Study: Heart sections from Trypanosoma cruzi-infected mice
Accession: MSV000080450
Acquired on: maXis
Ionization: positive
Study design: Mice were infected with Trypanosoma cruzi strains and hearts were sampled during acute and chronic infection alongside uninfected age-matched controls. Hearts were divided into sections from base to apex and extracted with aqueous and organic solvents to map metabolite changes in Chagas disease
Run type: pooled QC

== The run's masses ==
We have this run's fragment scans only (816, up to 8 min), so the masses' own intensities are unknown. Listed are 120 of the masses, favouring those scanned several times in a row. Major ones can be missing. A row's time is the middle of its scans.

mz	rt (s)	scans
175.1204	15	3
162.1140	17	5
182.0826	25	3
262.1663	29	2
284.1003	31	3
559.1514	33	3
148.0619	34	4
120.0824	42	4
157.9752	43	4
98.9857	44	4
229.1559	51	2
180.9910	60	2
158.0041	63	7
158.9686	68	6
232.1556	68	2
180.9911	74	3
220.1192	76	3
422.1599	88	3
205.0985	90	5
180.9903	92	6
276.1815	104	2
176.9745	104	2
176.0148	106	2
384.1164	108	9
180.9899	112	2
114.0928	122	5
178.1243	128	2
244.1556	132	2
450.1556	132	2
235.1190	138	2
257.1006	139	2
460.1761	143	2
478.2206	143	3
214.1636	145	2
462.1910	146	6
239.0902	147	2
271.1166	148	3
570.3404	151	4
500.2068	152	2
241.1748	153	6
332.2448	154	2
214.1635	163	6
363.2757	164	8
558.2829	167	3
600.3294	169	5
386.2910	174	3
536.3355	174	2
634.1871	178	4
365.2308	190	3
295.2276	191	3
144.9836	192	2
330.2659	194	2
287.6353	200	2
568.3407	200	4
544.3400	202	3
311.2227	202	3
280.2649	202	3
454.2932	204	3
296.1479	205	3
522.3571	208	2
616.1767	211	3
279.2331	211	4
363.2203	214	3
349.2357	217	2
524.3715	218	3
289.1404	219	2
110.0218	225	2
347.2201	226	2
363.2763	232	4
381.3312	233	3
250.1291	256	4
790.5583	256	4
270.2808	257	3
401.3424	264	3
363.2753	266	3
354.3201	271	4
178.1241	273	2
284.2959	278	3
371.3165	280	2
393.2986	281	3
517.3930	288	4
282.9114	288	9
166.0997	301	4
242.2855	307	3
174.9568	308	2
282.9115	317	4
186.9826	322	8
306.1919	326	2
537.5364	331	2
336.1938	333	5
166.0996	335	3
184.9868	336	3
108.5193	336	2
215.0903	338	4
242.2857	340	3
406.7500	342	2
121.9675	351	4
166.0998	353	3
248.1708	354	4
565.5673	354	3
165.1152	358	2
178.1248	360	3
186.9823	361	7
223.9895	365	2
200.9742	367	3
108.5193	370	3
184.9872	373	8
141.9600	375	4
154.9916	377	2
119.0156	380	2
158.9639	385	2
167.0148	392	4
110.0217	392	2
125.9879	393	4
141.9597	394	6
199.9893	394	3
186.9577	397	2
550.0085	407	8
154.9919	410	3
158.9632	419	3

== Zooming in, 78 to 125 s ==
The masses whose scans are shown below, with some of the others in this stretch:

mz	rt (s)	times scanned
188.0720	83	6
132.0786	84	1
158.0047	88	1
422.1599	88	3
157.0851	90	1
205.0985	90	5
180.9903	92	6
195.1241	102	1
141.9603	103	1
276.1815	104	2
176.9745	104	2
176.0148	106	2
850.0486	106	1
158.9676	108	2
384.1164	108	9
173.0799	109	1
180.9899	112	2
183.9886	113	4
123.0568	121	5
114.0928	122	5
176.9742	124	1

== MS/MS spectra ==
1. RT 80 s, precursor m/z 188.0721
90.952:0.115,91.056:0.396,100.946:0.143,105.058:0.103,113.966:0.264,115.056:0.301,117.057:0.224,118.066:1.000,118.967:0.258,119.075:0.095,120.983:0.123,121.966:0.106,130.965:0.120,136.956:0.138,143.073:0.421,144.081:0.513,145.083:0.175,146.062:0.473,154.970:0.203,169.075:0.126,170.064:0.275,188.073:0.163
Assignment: The ion is C11H10NO2+.
Assigned peaks: 91.056 C7H7+ loss of C4H3NO2 | 115.056 C9H7+ loss of C2H3NO2 | 118.066 C8H8N+ loss of C3H2O2 | 144.081 C10H10N+ loss of CO2 | 146.062 C9H8NO+ loss of C2H2O | 188.073 precursor

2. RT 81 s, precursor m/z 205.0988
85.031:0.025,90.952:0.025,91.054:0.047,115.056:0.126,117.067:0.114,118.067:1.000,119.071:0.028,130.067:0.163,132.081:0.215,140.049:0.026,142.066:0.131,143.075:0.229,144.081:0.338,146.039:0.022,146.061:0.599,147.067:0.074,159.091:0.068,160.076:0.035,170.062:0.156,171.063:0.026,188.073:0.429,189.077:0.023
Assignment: Neutral formula C11H12N2O2 ([M+H]+); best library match Tryptophan, SMILES NC(Cc1c[nH]c2ccccc12)C(=O)O. Class: Organoheterocyclic compounds > Indoles and derivatives.
Assigned peaks: 91.054 C7H7+ loss of C4H6N2O2 | 115.056 C9H7+ loss of C2H6N2O2 | 117.067 C4H9N2O2+ loss of C7H4 | 118.067 C8H8N+ (piece *c1c[nH]c2ccccc12) | 130.067 C9H8N+ indolylmethyl (quinolinium) | 132.081 C9H10N+ (piece *Cc1c[nH]c2ccccc12) | 142.066 C10H8N+ loss of CH5NO2 | 144.081 C10H10N+ loss of CH3NO2 | 146.061 C9H8NO+ loss of C2H5NO | 170.062 C11H8NO+ loss of H2O + NH3 | 188.073 C11H10NO2+ loss of NH3

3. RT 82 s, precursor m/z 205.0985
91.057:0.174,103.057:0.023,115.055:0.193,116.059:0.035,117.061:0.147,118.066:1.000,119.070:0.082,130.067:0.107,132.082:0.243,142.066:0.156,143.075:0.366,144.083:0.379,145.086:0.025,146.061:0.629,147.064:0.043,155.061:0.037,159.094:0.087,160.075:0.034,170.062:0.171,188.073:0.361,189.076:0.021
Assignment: Level 2: Tryptophan | C11H12N2O2 | [M+H]+ | c1[nH]c2ccccc2c1CC(N)C(=O)O A positional isomer or stereoisomer could give the same spectrum. (Organoheterocyclic compounds / Indoles and derivatives).
Assigned peaks: 91.057 C7H7+ loss of C4H6N2O2 | 115.055 C9H7+ loss of C2H6N2O2 | 118.066 C8H8N+ (piece *c1c[nH]c2ccccc12) | 130.067 C9H8N+ indolylmethyl (quinolinium) | 132.082 C9H10N+ (piece *Cc1c[nH]c2ccccc12) | 142.066 C10H8N+ loss of CH5NO2 | 144.083 C10H10N+ loss of CH3NO2 | 146.061 C9H8NO+ loss of C2H5NO | 159.094 C10H11N2+ tryptophan immonium | 170.062 C11H8NO+ loss of H2O + NH3 | 188.073 C11H10NO2+ loss of NH3

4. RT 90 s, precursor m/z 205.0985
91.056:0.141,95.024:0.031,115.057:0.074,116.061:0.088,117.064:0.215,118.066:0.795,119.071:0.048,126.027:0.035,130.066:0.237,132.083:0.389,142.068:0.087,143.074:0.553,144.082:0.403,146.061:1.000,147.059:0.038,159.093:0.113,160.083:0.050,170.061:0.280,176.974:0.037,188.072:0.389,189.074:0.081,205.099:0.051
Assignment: [M+H]+, C11H12N2O2, NC(Cc1c[nH]c2ccccc12)C(=O)O, Tryptophan [level 2]. (Organoheterocyclic compounds > Indoles and derivatives).
Assigned peaks: 91.056 C7H7+ loss of C4H6N2O2 | 115.057 C9H7+ loss of C2H6N2O2 | 118.066 C8H8N+ (piece *c1c[nH]c2ccccc12) | 130.066 C9H8N+ indolylmethyl (quinolinium) | 132.083 C9H10N+ (piece *Cc1c[nH]c2ccccc12) | 142.068 C10H8N+ loss of CH5NO2 | 144.082 C10H10N+ loss of CH3NO2 | 146.061 C9H8NO+ loss of C2H5NO | 159.093 C10H11N2+ tryptophan immonium | 170.061 C11H8NO+ loss of H2O + NH3 | 188.072 C11H10NO2+ loss of NH3 | 205.099 precursor

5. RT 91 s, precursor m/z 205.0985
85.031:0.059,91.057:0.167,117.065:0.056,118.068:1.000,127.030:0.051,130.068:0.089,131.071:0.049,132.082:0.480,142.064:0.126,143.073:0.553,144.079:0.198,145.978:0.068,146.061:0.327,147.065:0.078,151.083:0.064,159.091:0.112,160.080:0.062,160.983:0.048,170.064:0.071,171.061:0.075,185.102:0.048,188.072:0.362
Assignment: Tentative: Tryptophan (C11H12N2O2, [M+H]+), NC(Cc1c[nH]c2ccccc12)C(=O)O, or a close isomer. Belongs to Organoheterocyclic compounds / Indoles and derivatives.
Assigned peaks: 91.057 C7H7+ loss of C4H6N2O2 | 117.065 C4H9N2O2+ loss of C7H4 | 118.068 C8H8N+ loss of C3H5NO2 | 130.068 C9H8N+ loss of C2H5NO2 | 132.082 C9H10N+ loss of C2H3NO2 | 146.061 C9H8NO+ loss of C2H5NO | 170.064 C11H8NO+ loss of H2O + NH3 | 188.072 C11H10NO2+ loss of NH3

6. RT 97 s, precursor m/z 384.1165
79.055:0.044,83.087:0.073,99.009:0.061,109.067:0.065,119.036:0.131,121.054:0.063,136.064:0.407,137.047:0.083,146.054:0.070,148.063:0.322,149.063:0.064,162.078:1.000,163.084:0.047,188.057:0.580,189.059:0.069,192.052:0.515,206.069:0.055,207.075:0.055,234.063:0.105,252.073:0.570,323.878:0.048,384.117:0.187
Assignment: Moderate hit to S-N6-succinyladenosine, O=C(O)CC(Nc1ncnc2c1ncn2C1OC(CO)C(O)C1O)C(=O)O; C14H17N5O8 as [M+H]+. The formula is firmer than the structure. (Nucleosides, nucleotides, and analogues / Purine nucleosides).
Assigned peaks: 136.064 C5H6N5+ | 384.117 precursor

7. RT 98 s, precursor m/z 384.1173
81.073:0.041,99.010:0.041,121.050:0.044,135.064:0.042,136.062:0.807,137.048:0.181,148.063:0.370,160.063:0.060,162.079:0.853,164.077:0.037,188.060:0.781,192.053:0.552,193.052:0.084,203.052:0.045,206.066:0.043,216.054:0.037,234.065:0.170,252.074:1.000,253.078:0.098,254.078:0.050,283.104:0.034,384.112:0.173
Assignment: Formula C14H17N5O8, ion [M+H]+. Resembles S-N6-succinyladenosine (O=C(O)CC(Nc1ncnc2c1ncn2C1OC(CO)C(O)C1O)C(=O)O) but not peak for peak; possibly an isomer. Compound class: Nucleosides, nucleotides, and analogues > Purine nucleosides.
Assigned peaks: 188.060 C8H6N5O+ loss of C6H12O7

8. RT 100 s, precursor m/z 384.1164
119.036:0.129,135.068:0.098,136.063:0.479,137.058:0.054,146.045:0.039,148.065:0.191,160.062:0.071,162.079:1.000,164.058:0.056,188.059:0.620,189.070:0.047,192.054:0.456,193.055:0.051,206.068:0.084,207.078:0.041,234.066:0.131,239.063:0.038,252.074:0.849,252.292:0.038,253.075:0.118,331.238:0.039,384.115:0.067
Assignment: Formula C14H17N5O8, ion [M+H]+. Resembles S-N6-succinyladenosine (O=C(O)CC(Nc1ncnc2c1ncn2C1OC(CO)C(O)C1O)C(=O)O) but not peak for peak; possibly an isomer. Compound class: Nucleosides, nucleotides, and analogues / Purine nucleosides.
Assigned peaks: 192.054 C7H6N5O2+ loss of C7H12O6 | 384.115 precursor

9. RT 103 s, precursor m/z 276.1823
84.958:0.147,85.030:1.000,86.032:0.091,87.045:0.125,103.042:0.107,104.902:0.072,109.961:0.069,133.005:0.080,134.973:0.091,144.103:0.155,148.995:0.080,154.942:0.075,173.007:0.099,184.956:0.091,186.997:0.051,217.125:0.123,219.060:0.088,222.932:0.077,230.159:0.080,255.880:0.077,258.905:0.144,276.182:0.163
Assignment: Fragments are those of a acylcarnitine. Mass fits CAR 6:0;O, C13H25NO5, as [M+H]+. Only the carbons, unsaturation and extra oxygens of the chain are known.
Assigned peaks: 85.030 C4H5O2+ loss of C9H21NO3 | 87.045 C4H7O2+ loss of C9H19NO3 | 144.103 C7H14NO2+ loss of C6H12O3 | 276.182 precursor

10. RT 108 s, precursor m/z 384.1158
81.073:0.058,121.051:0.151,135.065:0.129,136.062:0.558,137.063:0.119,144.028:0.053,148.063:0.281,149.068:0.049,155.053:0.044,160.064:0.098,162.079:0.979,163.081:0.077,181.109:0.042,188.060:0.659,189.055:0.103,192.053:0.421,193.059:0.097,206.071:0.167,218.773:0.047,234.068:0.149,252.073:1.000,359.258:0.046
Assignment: [M+H]+ of C14H17N5O8. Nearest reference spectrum S-N6-succinyladenosine, O=C(O)CC(Nc1ncnc2c1ncn2C1OC(CO)C(O)C1O)C(=O)O; the fit is partial, so an isomer is as likely. Belongs to Purine nucleosides.
Assigned peaks: 135.065 C5H11O4+

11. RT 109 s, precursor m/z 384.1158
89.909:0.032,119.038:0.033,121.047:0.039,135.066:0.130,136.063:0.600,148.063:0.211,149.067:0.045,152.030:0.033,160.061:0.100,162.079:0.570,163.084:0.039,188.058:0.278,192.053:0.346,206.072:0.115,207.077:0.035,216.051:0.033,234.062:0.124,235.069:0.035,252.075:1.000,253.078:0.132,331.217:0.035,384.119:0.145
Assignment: Formula C14H17N5O8, ion [M+H]+. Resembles S-N6-succinyladenosine (O=C(O)CC(Nc1ncnc2c1ncn2C1OC(CO)C(O)C1O)C(=O)O) but not peak for peak; possibly an isomer. Class: Nucleosides, nucleotides, and analogues > Purine nucleosides.
Assigned peaks: 206.072 C13H8N3+ | 252.075 C9H10N5O4+ loss of C5H8O4 | 384.119 precursor

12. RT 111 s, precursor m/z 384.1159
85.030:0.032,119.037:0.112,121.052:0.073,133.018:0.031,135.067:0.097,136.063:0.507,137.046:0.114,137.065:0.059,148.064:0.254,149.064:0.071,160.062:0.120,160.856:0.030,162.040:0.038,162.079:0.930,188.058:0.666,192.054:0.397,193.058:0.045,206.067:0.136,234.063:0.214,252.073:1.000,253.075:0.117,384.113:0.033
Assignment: C14H17N5O8, seen as [M+H]+. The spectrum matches S-N6-succinyladenosine, O=C(O)CC(Nc1ncnc2c1ncn2C1OC(CO)C(O)C1O)C(=O)O (MSI level 2). Compound class: Nucleosides, nucleotides, and analogues > Purine nucleosides.
Assigned peaks: 85.030 C4H5O2+ | 119.037 C5H3N4+ | 148.064 C6H6N5+

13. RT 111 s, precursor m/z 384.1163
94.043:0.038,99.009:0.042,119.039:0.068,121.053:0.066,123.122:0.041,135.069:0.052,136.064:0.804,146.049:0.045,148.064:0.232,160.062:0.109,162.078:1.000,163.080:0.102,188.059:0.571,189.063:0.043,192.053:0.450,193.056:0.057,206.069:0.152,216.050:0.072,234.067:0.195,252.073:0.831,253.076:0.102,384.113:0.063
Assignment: Tentative: S-N6-succinyladenosine (C14H17N5O8, [M+H]+), OC1C(O)C(CO)OC1n1cnc2c(NC(CC(=O)O)C(=O)O)ncnc21, or a close isomer. (Nucleosides, nucleotides, and analogues > Purine nucleosides).
Assigned peaks: 136.064 C5H6N5+ | 148.064 C6H6N5+ | 234.067 C9H8N5O3+ loss of C5H10O5

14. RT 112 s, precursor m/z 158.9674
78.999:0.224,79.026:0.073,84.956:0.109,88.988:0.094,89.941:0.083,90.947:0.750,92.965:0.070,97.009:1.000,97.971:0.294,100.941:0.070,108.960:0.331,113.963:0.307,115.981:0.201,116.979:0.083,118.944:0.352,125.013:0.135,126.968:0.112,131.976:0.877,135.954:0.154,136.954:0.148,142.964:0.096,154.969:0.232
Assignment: Reads as inorganic or metal-containing ion. This scan alone may not settle the call.

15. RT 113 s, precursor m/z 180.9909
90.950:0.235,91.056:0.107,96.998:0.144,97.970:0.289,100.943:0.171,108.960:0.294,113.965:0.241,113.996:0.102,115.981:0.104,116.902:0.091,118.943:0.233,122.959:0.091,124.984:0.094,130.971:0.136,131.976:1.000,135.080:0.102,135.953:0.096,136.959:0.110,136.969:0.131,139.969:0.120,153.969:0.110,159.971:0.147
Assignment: Reads as inorganic or metal-containing ion. This scan alone may not settle the call.

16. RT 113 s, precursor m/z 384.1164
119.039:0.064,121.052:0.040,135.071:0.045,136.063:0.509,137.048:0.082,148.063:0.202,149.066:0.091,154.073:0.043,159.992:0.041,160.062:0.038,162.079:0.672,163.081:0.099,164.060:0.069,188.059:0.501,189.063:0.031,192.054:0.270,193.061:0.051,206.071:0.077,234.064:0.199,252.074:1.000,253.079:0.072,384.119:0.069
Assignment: C14H17N5O8, [M+H]+: S-N6-succinyladenosine or an isomer (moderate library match). O=C(O)CC(Nc1ncnc2c1ncn2C1OC(CO)C(O)C1O)C(=O)O. Belongs to Nucleosides, nucleotides, and analogues > Purine nucleosides.

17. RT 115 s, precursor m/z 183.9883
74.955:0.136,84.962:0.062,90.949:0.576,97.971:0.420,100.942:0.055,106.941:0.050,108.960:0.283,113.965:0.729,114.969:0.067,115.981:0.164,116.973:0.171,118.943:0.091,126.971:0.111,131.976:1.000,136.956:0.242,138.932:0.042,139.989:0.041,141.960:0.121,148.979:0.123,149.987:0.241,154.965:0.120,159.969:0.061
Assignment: Reads as inorganic or metal-containing ion.

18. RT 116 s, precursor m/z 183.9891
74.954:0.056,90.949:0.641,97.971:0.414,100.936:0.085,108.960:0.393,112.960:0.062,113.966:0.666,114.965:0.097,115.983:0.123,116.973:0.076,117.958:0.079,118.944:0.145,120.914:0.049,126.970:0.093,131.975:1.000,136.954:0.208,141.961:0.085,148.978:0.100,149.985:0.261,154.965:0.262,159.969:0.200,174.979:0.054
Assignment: Reads as inorganic or metal-containing ion.

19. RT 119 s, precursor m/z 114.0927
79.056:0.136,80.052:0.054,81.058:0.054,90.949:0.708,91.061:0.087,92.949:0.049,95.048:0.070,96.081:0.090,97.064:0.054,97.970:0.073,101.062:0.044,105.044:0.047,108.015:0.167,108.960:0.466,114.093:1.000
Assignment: Ion formula probably C6H12NO+. This scan alone may not settle the call. Some main peaks are unassigned, so the spectrum may be mixed.

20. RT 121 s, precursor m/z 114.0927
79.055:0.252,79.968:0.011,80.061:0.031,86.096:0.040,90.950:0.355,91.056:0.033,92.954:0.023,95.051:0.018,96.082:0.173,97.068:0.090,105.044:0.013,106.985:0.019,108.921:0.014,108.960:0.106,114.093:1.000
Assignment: Ion formula probably C6H12NO+. This scan alone may not settle the call.

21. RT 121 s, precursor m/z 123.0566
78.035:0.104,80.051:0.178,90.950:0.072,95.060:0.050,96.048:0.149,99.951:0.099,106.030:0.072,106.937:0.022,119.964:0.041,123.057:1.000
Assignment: [M+H]+ of C6H6N2O, probably Nicotinamide, NC(=O)c1cccnc1. Likely class: Pyridines and derivatives. This scan alone may not settle the call.
Possible structures for C6H6N2O [M+H]+ (probability): 0.84 Nicotinamide, NC(=O)c1cccnc1 | 0.16 other
Assigned peaks: 78.035 C5H4N+ loss of CH3NO | 80.051 C5H6N+ loss of HNCO | 95.060 C5H7N2+ loss of CO | 106.030 C6H4NO+ loss of NH3 | 123.057 precursor

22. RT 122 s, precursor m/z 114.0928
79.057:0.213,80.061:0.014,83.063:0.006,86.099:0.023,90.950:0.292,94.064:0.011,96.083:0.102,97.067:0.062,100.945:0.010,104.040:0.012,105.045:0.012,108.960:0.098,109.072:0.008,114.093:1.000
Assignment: Ion formula probably C6H12NO+. This scan alone may not settle the call.

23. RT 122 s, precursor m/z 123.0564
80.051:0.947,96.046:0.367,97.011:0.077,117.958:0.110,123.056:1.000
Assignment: Likely formula C6H6N2O ([M+H]+, ion C6H7N2O+).
Assigned peaks: 80.051 C5H6N+ loss of HNCO | 96.046 C5H6NO+ loss of HCN | 123.056 precursor

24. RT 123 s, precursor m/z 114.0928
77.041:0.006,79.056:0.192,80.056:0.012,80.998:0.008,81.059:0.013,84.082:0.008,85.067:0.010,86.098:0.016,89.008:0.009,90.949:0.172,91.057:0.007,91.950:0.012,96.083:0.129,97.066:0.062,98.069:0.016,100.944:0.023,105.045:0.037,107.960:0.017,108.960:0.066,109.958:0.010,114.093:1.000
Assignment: Likely formula C6H11NO ([M+H]+, ion C6H12NO+). This scan alone may not settle the call.
Possible structures for C6H11NO [M+H]+ (probability): 0.17 Caprolactam, OC1=NCCCCC1 | 0.04 Cyclohexanone oxime, ON=C1CCCCC1 | 0.03 6-aminobicyclo[3.1.0]hexan-2-ol, NC1C2CCC(O)C12 | 0.76 other
Assigned peaks: 79.056 C6H7+ loss of H2O + NH3 | 84.082 C5H10N+ loss of CH2O | 85.067 C5H9O+ loss of CH3N | 86.098 C5H12N+ loss of CO | 96.083 C6H10N+ loss of H2O | 97.066 C6H9O+ loss of NH3 | 114.093 precursor

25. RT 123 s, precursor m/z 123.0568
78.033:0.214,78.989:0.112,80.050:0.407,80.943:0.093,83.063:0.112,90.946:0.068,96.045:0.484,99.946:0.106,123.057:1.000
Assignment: [M+H]+ of C6H6N2O, probably Nicotinamide, NC(=O)c1cccnc1. Likely class: Pyridines and derivatives. This scan alone may not settle the call.
Possible structures for C6H6N2O [M+H]+ (probability): 0.83 Nicotinamide, NC(=O)c1cccnc1 | 0.17 other
Assigned peaks: 80.050 C5H6N+ loss of HNCO | 96.045 C5H6NO+ loss of HCN | 123.057 precursor

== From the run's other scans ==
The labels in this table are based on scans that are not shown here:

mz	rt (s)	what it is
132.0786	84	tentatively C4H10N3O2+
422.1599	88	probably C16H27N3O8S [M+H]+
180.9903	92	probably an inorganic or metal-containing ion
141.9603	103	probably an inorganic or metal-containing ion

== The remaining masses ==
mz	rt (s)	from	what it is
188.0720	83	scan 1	C11H10NO2+
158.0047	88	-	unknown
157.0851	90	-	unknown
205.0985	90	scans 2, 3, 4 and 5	putatively Tryptophan, C11H12N2O2 [M+H]+
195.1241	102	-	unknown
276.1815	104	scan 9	CAR 6:0;O, C13H25NO5 [M+H]+
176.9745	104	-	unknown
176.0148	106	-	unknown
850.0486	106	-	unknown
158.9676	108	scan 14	probably an inorganic or metal-containing ion
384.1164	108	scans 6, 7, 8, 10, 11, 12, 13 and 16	putatively S-N6-succinyladenosine, C14H17N5O8 [M+H]+
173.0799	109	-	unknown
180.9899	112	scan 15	probably an inorganic or metal-containing ion
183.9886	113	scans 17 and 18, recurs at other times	probably an inorganic or metal-containing ion (perhaps background, or a peak's tail)
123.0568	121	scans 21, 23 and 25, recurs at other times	likely Nicotinamide, C6H6N2O [M+H]+ (perhaps background, or a peak's tail)
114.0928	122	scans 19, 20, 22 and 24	probably C6H11NO [M+H]+
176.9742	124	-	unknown